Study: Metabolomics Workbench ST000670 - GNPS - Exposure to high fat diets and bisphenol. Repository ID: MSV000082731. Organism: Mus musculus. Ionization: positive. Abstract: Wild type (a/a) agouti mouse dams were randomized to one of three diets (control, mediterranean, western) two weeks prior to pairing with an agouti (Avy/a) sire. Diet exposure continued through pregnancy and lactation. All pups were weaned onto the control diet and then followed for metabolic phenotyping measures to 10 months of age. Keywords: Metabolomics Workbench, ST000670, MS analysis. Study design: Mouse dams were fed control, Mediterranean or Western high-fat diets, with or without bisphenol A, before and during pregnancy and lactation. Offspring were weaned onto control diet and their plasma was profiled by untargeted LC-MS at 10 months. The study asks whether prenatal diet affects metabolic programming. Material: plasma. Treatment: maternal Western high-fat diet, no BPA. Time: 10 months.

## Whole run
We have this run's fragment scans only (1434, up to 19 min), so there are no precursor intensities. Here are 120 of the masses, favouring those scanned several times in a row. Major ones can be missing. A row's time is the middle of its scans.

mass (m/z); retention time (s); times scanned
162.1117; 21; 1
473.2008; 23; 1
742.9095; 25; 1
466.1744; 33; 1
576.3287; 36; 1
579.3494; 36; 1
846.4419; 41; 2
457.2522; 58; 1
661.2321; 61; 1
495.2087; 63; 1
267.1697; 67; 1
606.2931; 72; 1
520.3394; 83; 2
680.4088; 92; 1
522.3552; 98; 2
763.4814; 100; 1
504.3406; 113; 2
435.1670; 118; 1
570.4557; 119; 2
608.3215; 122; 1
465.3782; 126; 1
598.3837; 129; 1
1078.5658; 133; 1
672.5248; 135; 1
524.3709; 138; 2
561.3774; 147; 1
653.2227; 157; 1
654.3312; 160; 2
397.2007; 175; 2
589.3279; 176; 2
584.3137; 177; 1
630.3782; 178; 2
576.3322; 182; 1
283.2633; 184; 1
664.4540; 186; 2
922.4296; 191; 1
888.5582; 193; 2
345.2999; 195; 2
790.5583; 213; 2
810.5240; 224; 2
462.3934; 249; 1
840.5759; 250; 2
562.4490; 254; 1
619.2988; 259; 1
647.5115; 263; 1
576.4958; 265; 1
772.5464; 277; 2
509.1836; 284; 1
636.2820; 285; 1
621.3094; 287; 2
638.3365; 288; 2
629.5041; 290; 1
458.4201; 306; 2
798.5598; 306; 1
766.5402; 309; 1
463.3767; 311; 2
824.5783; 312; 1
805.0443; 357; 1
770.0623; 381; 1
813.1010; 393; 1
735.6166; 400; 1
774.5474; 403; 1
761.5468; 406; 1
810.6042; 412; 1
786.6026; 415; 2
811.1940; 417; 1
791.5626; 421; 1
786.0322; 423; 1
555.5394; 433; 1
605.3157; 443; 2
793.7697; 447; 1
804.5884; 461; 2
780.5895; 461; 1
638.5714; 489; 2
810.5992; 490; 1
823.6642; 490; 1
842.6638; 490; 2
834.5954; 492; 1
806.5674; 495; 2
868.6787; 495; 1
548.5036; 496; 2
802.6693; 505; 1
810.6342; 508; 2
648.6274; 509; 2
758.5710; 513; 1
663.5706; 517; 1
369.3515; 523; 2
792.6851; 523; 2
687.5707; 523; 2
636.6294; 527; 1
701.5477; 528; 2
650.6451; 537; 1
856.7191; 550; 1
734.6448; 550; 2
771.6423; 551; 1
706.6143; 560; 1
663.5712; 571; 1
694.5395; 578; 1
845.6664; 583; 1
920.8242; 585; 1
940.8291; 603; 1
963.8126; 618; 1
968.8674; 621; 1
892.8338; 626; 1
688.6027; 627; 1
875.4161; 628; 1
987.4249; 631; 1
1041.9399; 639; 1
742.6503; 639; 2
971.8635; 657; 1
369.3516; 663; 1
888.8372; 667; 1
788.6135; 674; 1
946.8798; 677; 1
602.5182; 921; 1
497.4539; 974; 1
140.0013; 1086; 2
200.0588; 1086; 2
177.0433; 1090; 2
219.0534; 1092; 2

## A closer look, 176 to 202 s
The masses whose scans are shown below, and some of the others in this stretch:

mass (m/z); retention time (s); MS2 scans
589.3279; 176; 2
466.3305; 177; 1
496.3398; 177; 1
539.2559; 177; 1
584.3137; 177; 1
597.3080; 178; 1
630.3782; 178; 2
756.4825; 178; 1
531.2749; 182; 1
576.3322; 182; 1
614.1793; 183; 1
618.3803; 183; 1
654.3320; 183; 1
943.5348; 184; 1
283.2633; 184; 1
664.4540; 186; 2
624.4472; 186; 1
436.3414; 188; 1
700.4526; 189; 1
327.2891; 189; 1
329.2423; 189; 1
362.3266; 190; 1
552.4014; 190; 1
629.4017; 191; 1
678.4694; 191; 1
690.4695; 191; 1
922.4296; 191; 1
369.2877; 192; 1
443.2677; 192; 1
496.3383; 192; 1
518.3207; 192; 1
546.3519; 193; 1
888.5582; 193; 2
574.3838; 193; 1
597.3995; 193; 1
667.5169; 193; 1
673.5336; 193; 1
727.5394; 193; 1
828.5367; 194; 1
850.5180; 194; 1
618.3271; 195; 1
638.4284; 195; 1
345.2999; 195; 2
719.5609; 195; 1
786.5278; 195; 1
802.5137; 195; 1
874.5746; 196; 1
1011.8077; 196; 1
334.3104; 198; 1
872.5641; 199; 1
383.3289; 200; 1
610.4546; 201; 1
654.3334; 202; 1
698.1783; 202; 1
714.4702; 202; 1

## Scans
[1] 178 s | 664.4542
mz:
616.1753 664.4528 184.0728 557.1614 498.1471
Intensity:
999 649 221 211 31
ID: Ion formula probably C34H67NO9P+. A better scan would help confirm this. Much of the strong signal is not assigned to this ion.

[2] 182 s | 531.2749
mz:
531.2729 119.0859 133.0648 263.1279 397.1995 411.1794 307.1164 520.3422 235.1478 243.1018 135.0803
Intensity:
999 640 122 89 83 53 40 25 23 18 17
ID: Ion formula probably C33H39O6+. Another ion of the same compound would help confirm this.
Peaks: 119.0859 C9H11+; 133.0648 C9H9O+; 263.1279 C15H19O4+; 307.1164 C16H19O6+; 397.1995 C24H29O5+; 411.1794 C24H27O6+; 531.2729 precursor

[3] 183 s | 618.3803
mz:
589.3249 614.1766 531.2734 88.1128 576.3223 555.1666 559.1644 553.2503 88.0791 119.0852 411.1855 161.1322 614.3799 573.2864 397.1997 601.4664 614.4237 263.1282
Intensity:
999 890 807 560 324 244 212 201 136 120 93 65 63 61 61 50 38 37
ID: Small ions: 161.1322 C12H17+, 119.0852 C9H11+, 88.1128 C5H14N+. No formula scored well. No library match.

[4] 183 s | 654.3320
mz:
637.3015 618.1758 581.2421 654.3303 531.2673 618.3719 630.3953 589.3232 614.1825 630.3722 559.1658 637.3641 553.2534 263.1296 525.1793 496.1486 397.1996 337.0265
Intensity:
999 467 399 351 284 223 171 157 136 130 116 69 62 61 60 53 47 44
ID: Ion formula probably C33H54NO8P2+. A better scan would help confirm this.

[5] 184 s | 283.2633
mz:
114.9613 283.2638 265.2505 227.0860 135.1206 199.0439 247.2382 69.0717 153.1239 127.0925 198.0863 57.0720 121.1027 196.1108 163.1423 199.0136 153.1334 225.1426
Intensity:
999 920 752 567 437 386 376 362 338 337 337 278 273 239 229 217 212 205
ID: Ion formula C18H35O2+; adduct and structure open. Much of the strong signal is not assigned to this ion.

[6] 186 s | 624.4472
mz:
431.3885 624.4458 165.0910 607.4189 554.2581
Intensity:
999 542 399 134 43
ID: Likely formula C35H58O8 ([M+NH4]+, ion C35H62NO8+).
Peaks: 165.0910 C10H13O2+; 431.3885 C29H51O2+; 607.4189 C35H59O8+ (NH3 lost); 624.4458 precursor
Ranked candidates for C35H58O8 [M+NH4]+: Cc1c(C)c2c(c(C)c1OC1OC(C(=O)O)C(O)C(O)C1O)CCC(C)(CCCC(C)CCCC(C)CCCC(C)C)O2 (in silico): 0.23; none of these: 0.77

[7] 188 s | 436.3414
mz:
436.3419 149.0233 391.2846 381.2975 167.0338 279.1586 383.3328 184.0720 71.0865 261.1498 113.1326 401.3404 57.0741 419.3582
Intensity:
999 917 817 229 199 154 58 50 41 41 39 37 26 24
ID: Likely formula C26H42O4 ([M+NH4]+, ion C26H46NO4+). Class: Benzene and substituted derivatives.
Peaks: 71.0865 C5H11+; 113.1326 C8H17+; 149.0233 C8H5O3+; 167.0338 C8H7O4+; 279.1586 C16H23O4+; 391.2846 C24H39O4+ (C2H7N lost); 436.3419 precursor

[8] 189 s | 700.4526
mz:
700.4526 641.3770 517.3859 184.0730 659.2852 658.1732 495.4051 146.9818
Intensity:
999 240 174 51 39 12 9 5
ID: Probably PC 27:1;O, C35H68NO9P, as [M+Na]+.
Peaks: 517.3859 C30H54NaO5+; 641.3770 C32H59NaO9P+ (C3H9N lost); 700.4526 precursor

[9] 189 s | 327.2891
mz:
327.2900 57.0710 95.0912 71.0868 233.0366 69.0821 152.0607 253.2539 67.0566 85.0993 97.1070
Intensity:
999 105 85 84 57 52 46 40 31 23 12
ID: Ion formula probably C20H39O3+.

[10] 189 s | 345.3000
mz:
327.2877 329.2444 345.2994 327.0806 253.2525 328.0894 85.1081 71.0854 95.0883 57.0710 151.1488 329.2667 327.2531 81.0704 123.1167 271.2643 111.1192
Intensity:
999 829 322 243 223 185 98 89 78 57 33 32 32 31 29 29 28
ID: Ion formula probably C20H41O4+. A better scan would help confirm this.

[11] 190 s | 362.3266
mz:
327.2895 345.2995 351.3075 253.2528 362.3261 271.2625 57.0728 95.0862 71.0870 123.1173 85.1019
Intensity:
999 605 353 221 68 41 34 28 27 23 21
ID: Probably MG 17:0, C20H40O4, as [M+NH4]+.
Peaks: 253.2528 C17H33O+; 271.2625 C17H35O2+ (C3H9NO2 lost); 327.2895 C20H39O3+ (H2O + NH3 lost); 345.2995 C20H41O4+ (NH3 lost); 362.3261 precursor

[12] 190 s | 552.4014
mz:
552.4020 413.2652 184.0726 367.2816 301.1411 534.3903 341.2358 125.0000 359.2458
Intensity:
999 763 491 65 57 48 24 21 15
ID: Probably LPC 20:0, C28H58NO7P, as [M+H]+.
Peaks: 301.1411 C11H26O7P+; 413.2652 C19H42O7P+; 534.3903 C28H57NO6P+ (H2O lost); 552.4020 precursor

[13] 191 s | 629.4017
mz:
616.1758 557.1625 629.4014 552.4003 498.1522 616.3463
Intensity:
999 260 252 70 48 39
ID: Comes out with scan 6, and the two masses fit one molecule, C35H58O8, as [M+NH4]+ there and [M+Na]+ here. That would make the ion C35H58NaO8+.

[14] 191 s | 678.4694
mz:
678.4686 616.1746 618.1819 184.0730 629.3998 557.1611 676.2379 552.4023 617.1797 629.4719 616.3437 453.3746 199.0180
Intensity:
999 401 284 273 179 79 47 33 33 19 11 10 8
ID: Elutes with scan 8, and the two masses fit one molecule, C35H68NO9P, as [M+Na]+ there and [M+H]+ here. That would make the ion C35H69NO9P+.

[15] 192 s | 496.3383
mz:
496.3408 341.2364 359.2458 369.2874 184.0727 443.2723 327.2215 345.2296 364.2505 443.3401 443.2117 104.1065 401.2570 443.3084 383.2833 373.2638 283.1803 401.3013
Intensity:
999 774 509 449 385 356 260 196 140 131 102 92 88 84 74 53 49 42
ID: Lipid: LPC 16:0 (C24H50NO7P, [M+H]+).
Peaks: 104.1065 C5H14NO+; 364.2505 C21H34NO4+; 496.3408 precursor

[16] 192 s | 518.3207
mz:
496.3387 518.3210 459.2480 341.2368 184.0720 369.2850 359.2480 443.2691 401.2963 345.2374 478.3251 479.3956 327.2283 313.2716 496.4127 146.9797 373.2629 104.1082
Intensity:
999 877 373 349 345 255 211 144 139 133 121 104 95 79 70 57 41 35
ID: Appears at about the same time as scan 15, and together they fit one molecule, C24H50NO7P, as [M+H]+ there and [M+Na]+ here. That would make the ion C24H50NNaO7P+.
Peaks: 327.2283 C15H36O5P+; 459.2480 C21H41NaO7P+ (C3H9N lost); 518.3210 precursor

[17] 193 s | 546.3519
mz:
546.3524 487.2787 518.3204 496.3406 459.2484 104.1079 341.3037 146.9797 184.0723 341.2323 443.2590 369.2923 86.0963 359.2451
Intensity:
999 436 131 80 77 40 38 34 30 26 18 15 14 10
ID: Likely formula C26H54NO7P ([M+Na]+, ion C26H54NNaO7P+). Class: Glycerophospholipids.
Peaks: 104.1079 C5H14NO+; 341.3037 C21H41O3+; 459.2484 C21H41NaO7P+ (C5H13N lost); 487.2787 C23H45NaO7P+ (C3H9N lost); 496.3406 C24H51NO7P+ (C2H3Na lost); 518.3204 C24H50NNaO7P+ (C2H4 lost); 546.3524 precursor

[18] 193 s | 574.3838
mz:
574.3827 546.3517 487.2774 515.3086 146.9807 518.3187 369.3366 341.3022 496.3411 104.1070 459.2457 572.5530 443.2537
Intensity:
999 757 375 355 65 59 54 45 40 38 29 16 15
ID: Elutes with scan 12, and together they fit one molecule, C28H58NO7P, as [M+H]+ there and [M+Na]+ here. That would make the ion C28H58NNaO7P+.
Peaks: 104.1070 C5H14NO+; 369.3366 C23H45O3+; 487.2774 C23H45NaO7P+ (C5H13N lost); 496.3411 C24H51NO7P+ (C4H7Na lost); 515.3086 C25H49NaO7P+ (C3H9N lost); 546.3517 C26H54NNaO7P+ (C2H4 lost); 574.3827 precursor
Ranked candidates for C28H58NO7P [M+Na]+: CC(C)CCCCCCCCCCCCCC(C)CC(=O)OCC(O)COP(=O)([O-])OCC[N+](C)(C)C: 0.07; CCCCCCCCCCCCCCCCOC(C)(C)C(COP(=O)([O-])OCC[N+](C)(C)C)OC(C)=O: 0.04; CCCCCCCCCCCCCCCCCC(=O)OCC(COP(=O)([O-])OCC[N+](C)(C)C)OCC (in silico): 0.04; none of these: 0.85

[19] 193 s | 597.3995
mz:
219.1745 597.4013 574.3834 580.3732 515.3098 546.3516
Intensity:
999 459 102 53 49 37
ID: Ion formula probably C34H53N4O5+. Another ion of the same compound would help confirm this.
Peaks: 219.1745 C15H23O+; 580.3732 C34H50N3O5+ (NH3 lost); 597.4013 precursor

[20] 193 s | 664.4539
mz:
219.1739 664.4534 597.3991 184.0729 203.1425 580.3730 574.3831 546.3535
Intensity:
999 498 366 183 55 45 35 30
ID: Tentative formulas, best first: C34H67NO9P+, score 0.31. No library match.

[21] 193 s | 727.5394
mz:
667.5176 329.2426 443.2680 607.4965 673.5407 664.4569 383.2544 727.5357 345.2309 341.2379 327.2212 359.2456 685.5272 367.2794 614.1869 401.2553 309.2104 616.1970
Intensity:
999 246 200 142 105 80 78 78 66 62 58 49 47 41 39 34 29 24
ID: Precursor loses C2H4O2 to 667.5176. Tentative formulas, best first: C40H76N2O7P+, score 0.18. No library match.

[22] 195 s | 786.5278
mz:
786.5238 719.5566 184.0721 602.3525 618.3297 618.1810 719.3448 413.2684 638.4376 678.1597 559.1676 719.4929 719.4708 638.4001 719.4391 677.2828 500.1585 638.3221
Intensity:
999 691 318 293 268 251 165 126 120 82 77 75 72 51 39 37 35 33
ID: Ion formula probably C42H77NO10P+.

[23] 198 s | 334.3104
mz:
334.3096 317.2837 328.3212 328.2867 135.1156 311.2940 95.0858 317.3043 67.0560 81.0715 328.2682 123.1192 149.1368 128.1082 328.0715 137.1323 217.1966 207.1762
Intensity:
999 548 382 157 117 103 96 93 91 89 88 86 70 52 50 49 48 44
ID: Ion formula C22H40NO+; adduct and structure open. A better scan would help confirm this.

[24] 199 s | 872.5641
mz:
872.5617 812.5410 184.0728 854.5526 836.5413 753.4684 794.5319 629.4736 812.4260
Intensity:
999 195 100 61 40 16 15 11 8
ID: Ion formula probably C46H83NO12P+.
Peaks: 753.4684 C41H70O10P+; 812.5410 C44H79NO10P+ (C2H4O2 lost); 836.5413 C46H79NO10P+ (2 H2O lost); 854.5526 C46H81NO11P+ (H2O lost); 872.5617 precursor
Ranked candidates for C46H82NO12P [M+H]+: CCC=CCC(O)C=CC1OC(O)CC(O)C1CC=CCCCC(=O)OC(COC(=O)CCCCCCCC=CCCCCCCCC)COP(=O)([O-])OCC[N+](C)(C)C: 0.17; CCCCCCCCC=CCCCCCCCC(=O)OCC(COP(=O)([O-])OCC[N+](C)(C)C)OC(=O)CCCC=CCC1C2CC(OO2)C1C=CC(CCCCC)OO: 0.09; CCC=CCC(C=CC1C2CC(OO2)C1CC=CCCCC(=O)OC(COC(=O)CCCCCCCCCCCCCCCCC)COP(=O)([O-])OCC[N+](C)(C)C)OO: 0.06; none of these: 0.68

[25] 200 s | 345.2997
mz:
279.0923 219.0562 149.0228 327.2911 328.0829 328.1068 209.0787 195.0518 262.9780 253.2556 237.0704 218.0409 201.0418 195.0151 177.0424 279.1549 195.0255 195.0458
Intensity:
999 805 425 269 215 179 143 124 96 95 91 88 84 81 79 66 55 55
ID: Ion formula probably C20H41O4+. Much of the strong signal is not assigned to this ion.

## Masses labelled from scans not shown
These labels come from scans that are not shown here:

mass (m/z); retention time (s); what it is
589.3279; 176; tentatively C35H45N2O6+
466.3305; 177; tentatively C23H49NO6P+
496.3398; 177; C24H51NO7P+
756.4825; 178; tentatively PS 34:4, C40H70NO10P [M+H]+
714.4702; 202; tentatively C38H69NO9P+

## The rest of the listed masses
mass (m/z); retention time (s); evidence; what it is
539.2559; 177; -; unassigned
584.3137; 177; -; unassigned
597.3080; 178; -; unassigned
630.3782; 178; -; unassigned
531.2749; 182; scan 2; tentatively C33H39O6+
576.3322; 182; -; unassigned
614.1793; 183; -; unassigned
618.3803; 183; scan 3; unassigned
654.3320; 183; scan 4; tentatively C33H54NO8P2+
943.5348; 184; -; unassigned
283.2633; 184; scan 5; probably C18H35O2+ (the spectrum may be mixed)
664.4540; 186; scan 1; tentatively C34H67NO9P+ (the spectrum may be mixed)
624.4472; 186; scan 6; probably C35H58O8 [M+NH4]+
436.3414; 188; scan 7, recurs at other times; probably C26H42O4 [M+NH4]+ (perhaps background, or a peak's tail)
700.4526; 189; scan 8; likely PC 27:1;O, C35H68NO9P [M+Na]+
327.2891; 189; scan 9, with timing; probably [M+H-H2O]+ of the molecule that gives 362.3266 (likely MG 17:0)
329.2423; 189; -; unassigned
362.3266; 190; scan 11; likely MG 17:0, C20H40O4 [M+NH4]+
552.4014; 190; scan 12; likely LPC 20:0, C28H58NO7P [M+H]+
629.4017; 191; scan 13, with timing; probably [M+Na]+ of the molecule that gives 624.4472 (C35H58O8)
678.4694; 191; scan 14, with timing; probably [M+H]+ of the molecule that gives 700.4526 (likely PC 27:1;O)
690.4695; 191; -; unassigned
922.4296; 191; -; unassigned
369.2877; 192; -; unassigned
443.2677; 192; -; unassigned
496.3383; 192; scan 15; LPC 16:0, C24H50NO7P [M+H]+
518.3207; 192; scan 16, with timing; probably [M+Na]+ of the molecule that gives 496.3383 (LPC 16:0)
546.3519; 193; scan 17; probably C26H54NO7P [M+Na]+
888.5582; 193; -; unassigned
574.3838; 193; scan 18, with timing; probably [M+Na]+ of the molecule that gives 552.4014 (likely LPC 20:0)
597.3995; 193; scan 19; tentatively C34H53N4O5+
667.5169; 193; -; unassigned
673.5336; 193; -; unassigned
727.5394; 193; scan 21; unassigned
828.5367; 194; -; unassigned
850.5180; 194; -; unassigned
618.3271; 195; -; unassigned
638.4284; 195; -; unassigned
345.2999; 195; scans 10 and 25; tentatively C20H41O4+
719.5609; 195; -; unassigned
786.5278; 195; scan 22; tentatively C42H77NO10P+
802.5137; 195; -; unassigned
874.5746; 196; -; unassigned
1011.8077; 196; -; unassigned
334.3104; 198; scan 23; probably C22H40NO+
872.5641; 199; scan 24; tentatively C46H83NO12P+
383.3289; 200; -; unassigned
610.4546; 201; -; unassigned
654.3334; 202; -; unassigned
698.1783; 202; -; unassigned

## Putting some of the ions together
- At 186 s, 2 masses probably come from one molecule, C35H58O8: 624.4472 [M+NH4]+ and 629.4017 [M+Na]+.
- At 189 s, 2 masses probably come from one molecule, likely PC 27:1;O (C35H68NO9P): 700.4526 [M+Na]+ and 678.4694 [M+H]+.
- At 190 s, 2 masses probably come from one molecule, likely MG 17:0 (C20H40O4): 362.3266 [M+NH4]+ and 327.2891 [M+H-H2O]+.
- At 190 s, 2 masses probably come from one molecule, likely LPC 20:0 (C28H58NO7P): 552.4014 [M+H]+ and 574.3838 [M+Na]+.
- At 192 s, 2 masses probably come from one molecule, LPC 16:0 (C24H50NO7P): 496.3383 [M+H]+ and 518.3207 [M+Na]+.